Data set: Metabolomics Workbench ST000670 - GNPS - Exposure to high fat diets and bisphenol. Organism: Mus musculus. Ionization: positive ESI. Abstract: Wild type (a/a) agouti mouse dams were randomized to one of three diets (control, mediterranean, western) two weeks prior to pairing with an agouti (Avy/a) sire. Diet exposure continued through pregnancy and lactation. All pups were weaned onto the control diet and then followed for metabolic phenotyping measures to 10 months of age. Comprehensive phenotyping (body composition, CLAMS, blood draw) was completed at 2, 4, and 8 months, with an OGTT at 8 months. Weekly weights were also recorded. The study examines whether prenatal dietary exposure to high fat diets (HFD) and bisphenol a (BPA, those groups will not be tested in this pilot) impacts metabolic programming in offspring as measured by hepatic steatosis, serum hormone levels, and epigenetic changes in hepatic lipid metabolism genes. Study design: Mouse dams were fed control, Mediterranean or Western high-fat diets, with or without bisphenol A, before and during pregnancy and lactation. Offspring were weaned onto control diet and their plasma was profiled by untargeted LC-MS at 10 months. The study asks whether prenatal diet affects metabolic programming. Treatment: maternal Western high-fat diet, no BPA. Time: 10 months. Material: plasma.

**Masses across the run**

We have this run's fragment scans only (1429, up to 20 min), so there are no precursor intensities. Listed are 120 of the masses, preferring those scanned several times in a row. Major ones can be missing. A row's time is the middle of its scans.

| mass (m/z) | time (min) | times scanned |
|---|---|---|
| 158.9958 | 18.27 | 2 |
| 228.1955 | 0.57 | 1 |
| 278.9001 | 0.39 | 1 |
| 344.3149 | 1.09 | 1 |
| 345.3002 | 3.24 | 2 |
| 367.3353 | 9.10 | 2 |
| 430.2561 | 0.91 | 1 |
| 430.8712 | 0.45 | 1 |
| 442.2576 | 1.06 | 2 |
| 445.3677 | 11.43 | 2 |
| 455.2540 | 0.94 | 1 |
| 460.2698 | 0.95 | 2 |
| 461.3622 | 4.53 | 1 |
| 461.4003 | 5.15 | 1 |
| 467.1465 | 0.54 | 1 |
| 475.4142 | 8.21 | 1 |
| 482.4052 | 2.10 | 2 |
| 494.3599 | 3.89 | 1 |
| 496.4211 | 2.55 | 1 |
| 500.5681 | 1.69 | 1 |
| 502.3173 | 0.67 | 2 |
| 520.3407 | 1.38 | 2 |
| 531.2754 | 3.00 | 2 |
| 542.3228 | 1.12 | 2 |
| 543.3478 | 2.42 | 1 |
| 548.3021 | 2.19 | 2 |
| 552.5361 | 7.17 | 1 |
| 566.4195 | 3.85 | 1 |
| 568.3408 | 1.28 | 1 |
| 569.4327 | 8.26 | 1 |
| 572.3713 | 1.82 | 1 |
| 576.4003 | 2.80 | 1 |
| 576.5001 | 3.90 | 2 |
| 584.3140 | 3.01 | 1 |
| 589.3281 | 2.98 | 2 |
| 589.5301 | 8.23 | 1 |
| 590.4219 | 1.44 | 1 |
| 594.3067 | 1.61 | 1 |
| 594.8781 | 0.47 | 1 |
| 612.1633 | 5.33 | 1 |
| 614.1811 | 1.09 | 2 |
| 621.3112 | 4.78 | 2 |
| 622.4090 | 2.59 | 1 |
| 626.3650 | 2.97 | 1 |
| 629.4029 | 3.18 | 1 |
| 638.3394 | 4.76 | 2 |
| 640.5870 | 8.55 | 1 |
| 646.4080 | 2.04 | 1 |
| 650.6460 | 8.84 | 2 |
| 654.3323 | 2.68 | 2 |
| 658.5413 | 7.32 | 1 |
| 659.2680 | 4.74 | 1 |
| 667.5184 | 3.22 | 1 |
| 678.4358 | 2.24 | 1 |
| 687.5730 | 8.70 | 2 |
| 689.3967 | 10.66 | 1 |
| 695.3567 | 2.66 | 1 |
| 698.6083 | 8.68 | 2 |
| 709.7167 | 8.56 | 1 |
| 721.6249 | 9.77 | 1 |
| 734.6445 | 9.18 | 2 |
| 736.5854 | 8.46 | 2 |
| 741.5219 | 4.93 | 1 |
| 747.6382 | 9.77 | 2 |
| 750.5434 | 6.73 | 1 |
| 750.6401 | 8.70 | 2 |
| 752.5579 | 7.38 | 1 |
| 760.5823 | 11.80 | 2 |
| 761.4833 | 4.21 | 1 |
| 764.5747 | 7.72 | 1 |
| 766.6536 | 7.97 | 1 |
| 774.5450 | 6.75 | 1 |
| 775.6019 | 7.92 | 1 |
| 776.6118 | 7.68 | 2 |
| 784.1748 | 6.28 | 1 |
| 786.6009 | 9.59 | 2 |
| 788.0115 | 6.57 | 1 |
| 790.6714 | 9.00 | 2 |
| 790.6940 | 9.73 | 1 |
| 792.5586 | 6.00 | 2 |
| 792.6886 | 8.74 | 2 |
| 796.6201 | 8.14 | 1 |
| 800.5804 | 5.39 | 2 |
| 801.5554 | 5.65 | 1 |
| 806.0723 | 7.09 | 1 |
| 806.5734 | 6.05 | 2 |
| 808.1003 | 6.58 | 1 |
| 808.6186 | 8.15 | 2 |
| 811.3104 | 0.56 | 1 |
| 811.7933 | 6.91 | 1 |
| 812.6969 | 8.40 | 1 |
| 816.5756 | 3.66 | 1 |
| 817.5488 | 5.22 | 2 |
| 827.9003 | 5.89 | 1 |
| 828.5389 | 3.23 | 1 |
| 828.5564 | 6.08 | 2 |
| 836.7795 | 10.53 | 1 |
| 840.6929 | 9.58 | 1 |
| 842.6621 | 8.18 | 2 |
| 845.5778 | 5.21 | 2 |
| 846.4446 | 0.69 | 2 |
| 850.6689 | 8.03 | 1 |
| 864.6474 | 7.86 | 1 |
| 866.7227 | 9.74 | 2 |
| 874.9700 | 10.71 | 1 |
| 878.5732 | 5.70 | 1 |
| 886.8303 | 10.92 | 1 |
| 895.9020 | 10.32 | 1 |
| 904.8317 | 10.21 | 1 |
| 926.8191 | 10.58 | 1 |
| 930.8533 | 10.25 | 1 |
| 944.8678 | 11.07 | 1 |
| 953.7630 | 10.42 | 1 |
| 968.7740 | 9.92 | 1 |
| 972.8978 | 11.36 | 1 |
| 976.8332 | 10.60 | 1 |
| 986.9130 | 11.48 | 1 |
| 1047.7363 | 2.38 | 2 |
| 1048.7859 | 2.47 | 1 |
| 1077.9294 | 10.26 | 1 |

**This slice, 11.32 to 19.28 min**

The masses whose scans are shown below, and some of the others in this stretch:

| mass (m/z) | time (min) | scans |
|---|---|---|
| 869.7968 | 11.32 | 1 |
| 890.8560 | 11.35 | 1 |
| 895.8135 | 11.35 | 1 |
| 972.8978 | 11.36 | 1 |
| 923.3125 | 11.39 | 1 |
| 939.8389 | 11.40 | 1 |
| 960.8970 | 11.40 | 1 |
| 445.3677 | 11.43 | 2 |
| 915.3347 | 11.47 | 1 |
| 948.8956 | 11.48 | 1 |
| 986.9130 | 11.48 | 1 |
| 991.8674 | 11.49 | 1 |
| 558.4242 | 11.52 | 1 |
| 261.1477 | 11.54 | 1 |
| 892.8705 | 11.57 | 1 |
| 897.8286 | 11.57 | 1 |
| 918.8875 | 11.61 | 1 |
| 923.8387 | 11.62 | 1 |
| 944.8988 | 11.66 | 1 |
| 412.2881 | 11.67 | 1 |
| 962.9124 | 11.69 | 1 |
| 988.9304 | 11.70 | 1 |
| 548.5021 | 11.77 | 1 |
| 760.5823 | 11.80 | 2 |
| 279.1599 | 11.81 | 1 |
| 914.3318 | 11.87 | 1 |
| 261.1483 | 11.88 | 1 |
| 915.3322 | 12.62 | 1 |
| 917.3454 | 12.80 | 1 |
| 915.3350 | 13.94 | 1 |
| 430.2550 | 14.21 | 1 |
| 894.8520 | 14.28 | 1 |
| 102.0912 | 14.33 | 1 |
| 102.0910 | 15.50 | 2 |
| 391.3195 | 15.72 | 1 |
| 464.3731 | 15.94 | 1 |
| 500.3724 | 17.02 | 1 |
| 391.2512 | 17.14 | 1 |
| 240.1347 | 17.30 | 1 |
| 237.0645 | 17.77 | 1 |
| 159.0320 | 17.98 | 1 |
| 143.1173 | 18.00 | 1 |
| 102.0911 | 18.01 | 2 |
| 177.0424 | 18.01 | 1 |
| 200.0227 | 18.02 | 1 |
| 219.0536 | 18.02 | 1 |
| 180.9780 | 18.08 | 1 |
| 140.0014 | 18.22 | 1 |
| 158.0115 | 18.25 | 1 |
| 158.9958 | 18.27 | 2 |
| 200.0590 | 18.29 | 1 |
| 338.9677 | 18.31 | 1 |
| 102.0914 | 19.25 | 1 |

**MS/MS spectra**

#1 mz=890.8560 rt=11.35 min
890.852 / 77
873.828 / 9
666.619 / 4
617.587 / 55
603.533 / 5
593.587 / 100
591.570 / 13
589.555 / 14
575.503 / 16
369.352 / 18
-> Ion formula probably C57H112NO5+.
Peak assignments:
- 369.352 C27H45+
- 589.555 C39H73O3+
- 591.570 C39H75O3+
- 593.587 C39H77O3+
- 617.587 C41H77O3+
- 873.828 C57H109O5+ loss of NH3
- 890.852 C57H112NO5+ (precursor)

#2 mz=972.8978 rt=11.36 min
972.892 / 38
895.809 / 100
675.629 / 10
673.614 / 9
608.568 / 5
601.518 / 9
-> Ion C62H118NO6+, likely [M+NH4]+ of C62H114O6; structure open. Estimated probability 0.98. Likely class: Glycerolipids.
Peak assignments:
- 601.518 C39H69O4+
- 673.614 C44H81O4+
- 675.629 C44H83O4+
- 895.809 C59H107O5+
- 972.892 C62H118NO6+ (precursor)

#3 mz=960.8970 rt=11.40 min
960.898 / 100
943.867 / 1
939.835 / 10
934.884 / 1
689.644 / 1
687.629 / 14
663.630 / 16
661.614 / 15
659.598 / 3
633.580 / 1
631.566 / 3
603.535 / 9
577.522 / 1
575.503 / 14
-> [M+NH4]+ of TG 58:2, C61H114O6 (rule-based lipid annotation). Only the total of carbons and double bonds is known.
Peak assignments:
- 575.503 C37H67O4+
- 577.522 C37H69O4+
- 603.535 C39H71O4+
- 631.566 C41H75O4+
- 633.580 C41H77O4+
- 659.598 C43H79O4+
- 661.614 C43H81O4+
- 663.630 C43H83O4+
- 687.629 C45H83O4+
- 689.644 C45H85O4+
- 934.884 C59H116NO6+ loss of C2H2
- 943.867 C61H115O6+ loss of NH3
- 960.898 C61H118NO6+ (precursor)

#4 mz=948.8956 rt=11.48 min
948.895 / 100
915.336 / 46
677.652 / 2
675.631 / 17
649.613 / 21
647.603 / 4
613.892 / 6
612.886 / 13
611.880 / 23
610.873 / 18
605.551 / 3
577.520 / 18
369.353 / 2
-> triacylglycerol; TG 57:1; C60H114O6; [M+NH4]+.
Peak assignments:
- 369.353 C27H45+
- 577.520 C37H69O4+
- 605.551 C39H73O4+
- 649.613 C42H81O4+
- 675.631 C44H83O4+
- 948.895 C60H118NO6+ (precursor)

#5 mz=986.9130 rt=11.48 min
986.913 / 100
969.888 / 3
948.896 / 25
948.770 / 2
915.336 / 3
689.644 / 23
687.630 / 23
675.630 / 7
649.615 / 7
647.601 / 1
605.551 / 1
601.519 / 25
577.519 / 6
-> Ion formula C63H120NO6+; adduct and structure open. Estimated probability 1.00. Likely class: Glycerolipids.
Peak assignments:
- 577.519 C37H69O4+
- 601.519 C39H69O4+
- 605.551 C39H73O4+
- 647.601 C42H79O4+
- 649.615 C42H81O4+
- 675.630 C44H83O4+
- 687.630 C45H83O4+
- 689.644 C45H85O4+
- 948.896 C60H118NO6+ loss of C3H2
- 969.888 C63H117O6+ loss of NH3
- 986.913 C63H120NO6+ (precursor)

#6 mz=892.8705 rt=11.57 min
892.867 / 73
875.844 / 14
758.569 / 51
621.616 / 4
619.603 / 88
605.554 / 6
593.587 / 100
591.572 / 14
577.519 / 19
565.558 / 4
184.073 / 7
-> Ion formula probably C57H114NO5+.
Peak assignments:
- 565.558 C37H73O3+
- 591.572 C39H75O3+
- 593.587 C39H77O3+
- 619.603 C41H79O3+
- 621.616 C41H81O3+
- 875.844 C57H111O5+ loss of NH3
- 892.867 C57H114NO5+ (precursor)

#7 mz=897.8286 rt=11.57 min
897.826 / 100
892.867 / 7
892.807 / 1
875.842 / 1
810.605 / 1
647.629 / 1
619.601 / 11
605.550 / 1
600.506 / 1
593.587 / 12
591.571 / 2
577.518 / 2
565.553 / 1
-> Ion formula probably C57H110NaO5+.
Peak assignments:
- 565.553 C37H73O3+
- 593.587 C39H77O3+
- 647.629 C41H84NaO3+
- 897.826 C57H110NaO5+ (precursor)

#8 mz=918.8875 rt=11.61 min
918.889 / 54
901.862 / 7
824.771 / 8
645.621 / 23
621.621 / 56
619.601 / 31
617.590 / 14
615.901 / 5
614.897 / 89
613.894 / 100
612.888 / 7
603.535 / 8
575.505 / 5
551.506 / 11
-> Ion formula probably C59H116NO5+. This scan alone may not settle the call.

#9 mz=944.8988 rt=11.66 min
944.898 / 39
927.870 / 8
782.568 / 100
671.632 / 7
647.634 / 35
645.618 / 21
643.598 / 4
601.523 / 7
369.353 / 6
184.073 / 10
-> Ion formula probably C61H118NO5+.

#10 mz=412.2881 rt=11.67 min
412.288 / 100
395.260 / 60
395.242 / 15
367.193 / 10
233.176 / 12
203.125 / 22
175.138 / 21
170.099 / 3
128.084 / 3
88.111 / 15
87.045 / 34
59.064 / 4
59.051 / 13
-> Mass differences fit NH3 to 395.260. Fragments with one fitting formula: 87.045 C4H7O2+.

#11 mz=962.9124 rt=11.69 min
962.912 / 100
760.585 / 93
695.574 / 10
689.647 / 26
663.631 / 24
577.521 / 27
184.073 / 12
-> Lipid: TG 58:1 (C61H116O6, [M+NH4]+).
Peak assignments:
- 577.521 C37H69O4+
- 663.631 C43H83O4+
- 689.647 C45H85O4+
- 962.912 C61H120NO6+ (precursor)

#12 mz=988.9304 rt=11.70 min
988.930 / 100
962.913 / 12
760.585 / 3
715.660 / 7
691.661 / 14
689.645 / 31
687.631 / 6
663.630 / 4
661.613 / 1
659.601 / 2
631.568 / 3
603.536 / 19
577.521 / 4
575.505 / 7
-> Ion formula C63H122NO6+; adduct and structure open. Estimated probability 1.00. Likely class: Glycerolipids.
Peak assignments:
- 575.505 C37H67O4+
- 577.521 C37H69O4+
- 603.536 C39H71O4+
- 631.568 C41H75O4+
- 659.601 C43H79O4+
- 661.613 C43H81O4+
- 663.630 C43H83O4+
- 687.631 C45H83O4+
- 689.645 C45H85O4+
- 691.661 C45H87O4+
- 715.660 C47H87O4+
- 962.913 C61H120NO6+ loss of C2H2
- 988.930 C63H122NO6+ (precursor)

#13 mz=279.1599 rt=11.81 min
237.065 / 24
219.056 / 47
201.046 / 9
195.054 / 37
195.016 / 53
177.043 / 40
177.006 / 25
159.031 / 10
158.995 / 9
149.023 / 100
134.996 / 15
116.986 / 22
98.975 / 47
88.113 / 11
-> Ion C16H23O4+, likely [M+H]+ of C16H22O4; structure open. Much of the strong signal is not assigned to this ion.

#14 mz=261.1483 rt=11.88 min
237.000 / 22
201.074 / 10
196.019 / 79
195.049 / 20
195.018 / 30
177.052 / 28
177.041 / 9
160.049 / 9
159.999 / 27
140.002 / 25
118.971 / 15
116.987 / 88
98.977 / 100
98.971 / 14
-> Ion formula probably C16H21O3+. Another ion of the same compound would help confirm this.

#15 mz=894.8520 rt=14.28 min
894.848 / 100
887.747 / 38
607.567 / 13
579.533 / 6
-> Lipid: TG 53:0 (C56H108O6, [M+NH4]+).
Peak assignments:
- 579.533 C37H71O4+
- 607.567 C39H75O4+
- 894.848 C56H112NO6+ (precursor)

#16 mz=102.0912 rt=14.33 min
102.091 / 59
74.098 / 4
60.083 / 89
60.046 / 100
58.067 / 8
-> Ion formula probably C5H12NO+.

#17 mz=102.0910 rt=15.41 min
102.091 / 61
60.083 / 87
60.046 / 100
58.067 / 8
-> Ion formula probably C5H12NO+.

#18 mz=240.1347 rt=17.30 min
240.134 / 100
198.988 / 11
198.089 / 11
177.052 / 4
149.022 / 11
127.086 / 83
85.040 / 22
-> Mass differences fit C3H6 to 198.089. Fragments with one fitting formula: 85.040 C3H5N2O+. Ranked ion formulas (unconfirmed): C11H18N3O3+, score 0.21.

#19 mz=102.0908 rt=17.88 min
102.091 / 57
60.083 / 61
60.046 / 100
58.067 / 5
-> Ion formula probably C5H12NO+.

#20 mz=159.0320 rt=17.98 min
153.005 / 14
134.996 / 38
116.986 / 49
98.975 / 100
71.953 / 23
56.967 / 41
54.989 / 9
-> Reads as inorganic or metal-containing ion. Estimated probability 0.80.

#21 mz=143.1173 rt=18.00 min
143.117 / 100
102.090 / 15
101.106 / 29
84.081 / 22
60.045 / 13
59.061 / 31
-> Ion formula C7H15N2O+; adduct and structure open. Estimated probability 0.97.
Peak assignments:
- 59.061 C2H7N2+ loss of C5H8O
- 60.045 C2H6NO+ loss of C5H9N
- 84.081 C5H10N+ loss of C2H5NO
- 102.090 C5H12NO+ loss of C2H3N
- 143.117 C7H15N2O+ (precursor)

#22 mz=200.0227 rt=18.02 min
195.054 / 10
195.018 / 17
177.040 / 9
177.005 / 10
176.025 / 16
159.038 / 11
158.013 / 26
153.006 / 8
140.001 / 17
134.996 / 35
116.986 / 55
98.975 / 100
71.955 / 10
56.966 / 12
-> Likely calcium adduct ion: CaC6H10NO4+. Estimated probability 0.80.

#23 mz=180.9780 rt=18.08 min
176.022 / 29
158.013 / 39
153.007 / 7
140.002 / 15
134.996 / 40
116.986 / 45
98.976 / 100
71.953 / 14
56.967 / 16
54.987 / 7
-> Likely calcium adduct ion: CaC4H6O4Na+. Estimated probability 0.73.

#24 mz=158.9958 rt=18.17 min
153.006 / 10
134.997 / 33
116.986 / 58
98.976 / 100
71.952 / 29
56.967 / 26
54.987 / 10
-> Reads as inorganic or metal-containing ion. Estimated probability 0.80.

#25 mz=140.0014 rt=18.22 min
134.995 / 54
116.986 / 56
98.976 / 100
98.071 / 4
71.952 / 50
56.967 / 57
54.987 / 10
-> Reads as inorganic or metal-containing ion. Estimated probability 0.80.

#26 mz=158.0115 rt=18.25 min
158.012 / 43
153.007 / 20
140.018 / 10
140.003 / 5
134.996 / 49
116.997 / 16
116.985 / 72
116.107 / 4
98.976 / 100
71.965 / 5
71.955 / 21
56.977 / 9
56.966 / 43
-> Likely calcium adduct ion: CaC4H8NO3+. Estimated probability 0.91.

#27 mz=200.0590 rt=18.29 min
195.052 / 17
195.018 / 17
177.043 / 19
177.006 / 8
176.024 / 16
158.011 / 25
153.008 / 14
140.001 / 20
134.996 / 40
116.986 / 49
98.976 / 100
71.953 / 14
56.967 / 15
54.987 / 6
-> Likely calcium adduct ion: CaC7H14NO3+. Estimated probability 0.80.

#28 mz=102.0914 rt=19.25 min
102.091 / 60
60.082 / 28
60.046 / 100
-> Ion formula probably C5H12NO+.

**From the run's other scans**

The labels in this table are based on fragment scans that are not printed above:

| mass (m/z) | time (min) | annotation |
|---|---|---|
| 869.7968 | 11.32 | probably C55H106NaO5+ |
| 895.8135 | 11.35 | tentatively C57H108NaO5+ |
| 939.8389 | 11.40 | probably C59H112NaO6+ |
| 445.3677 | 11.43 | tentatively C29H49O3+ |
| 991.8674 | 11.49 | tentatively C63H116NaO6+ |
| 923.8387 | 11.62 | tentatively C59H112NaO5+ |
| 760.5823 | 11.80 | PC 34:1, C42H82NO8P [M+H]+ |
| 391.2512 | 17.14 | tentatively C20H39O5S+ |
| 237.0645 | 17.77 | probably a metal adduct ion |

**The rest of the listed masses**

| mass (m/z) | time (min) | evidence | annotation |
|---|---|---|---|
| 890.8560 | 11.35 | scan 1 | tentatively C57H112NO5+ |
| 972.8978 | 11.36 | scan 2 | probably C62H114O6 [M+NH4]+ |
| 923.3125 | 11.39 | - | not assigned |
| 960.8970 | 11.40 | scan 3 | TG 58:2, C61H114O6 [M+NH4]+ |
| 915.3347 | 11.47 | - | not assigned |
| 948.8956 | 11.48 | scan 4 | TG 57:1, C60H114O6 [M+NH4]+ |
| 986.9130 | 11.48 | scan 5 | C63H120NO6+ |
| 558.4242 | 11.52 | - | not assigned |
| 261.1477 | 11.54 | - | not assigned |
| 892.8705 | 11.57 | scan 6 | tentatively C57H114NO5+ |
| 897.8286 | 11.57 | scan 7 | tentatively C57H110NaO5+ |
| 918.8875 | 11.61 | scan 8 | tentatively C59H116NO5+ |
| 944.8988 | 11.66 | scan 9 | tentatively C61H118NO5+ |
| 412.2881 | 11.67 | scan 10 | not assigned |
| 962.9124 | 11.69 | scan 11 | TG 58:1, C61H116O6 [M+NH4]+ |
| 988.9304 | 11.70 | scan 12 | C63H122NO6+ |
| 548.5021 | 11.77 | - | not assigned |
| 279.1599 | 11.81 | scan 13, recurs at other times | probably C16H22O4 [M+H]+ (the spectrum may be mixed) (perhaps background, or a peak's tail) |
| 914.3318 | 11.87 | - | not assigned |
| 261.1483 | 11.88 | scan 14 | tentatively C16H21O3+ |
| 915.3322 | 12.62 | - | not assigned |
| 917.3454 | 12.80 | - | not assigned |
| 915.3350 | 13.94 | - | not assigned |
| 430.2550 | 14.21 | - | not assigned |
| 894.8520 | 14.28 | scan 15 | TG 53:0, C56H108O6 [M+NH4]+ |
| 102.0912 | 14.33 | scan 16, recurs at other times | tentatively C5H12NO+ (perhaps background, or a peak's tail) |
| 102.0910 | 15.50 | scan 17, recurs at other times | tentatively C5H12NO+ (perhaps background, or a peak's tail) |
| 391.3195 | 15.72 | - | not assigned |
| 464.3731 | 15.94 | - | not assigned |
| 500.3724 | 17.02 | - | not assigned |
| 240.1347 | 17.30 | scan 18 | not assigned |
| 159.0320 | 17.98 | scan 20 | probably an inorganic or metal-containing ion |
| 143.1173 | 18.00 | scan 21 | C7H15N2O+ |
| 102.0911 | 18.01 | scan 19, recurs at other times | tentatively C5H12NO+ (perhaps background, or a peak's tail) |
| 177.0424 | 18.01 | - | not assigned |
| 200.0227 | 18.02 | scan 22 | probably a calcium adduct ion |
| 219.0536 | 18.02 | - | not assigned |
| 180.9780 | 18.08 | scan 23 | probably a calcium adduct ion |
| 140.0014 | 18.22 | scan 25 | probably an inorganic or metal-containing ion |
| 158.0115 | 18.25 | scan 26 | probably a calcium adduct ion |
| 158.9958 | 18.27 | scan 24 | probably an inorganic or metal-containing ion |
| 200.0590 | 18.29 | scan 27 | probably a calcium adduct ion |
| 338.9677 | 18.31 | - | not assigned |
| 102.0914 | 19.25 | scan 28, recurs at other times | tentatively C5H12NO+ (perhaps background, or a peak's tail) |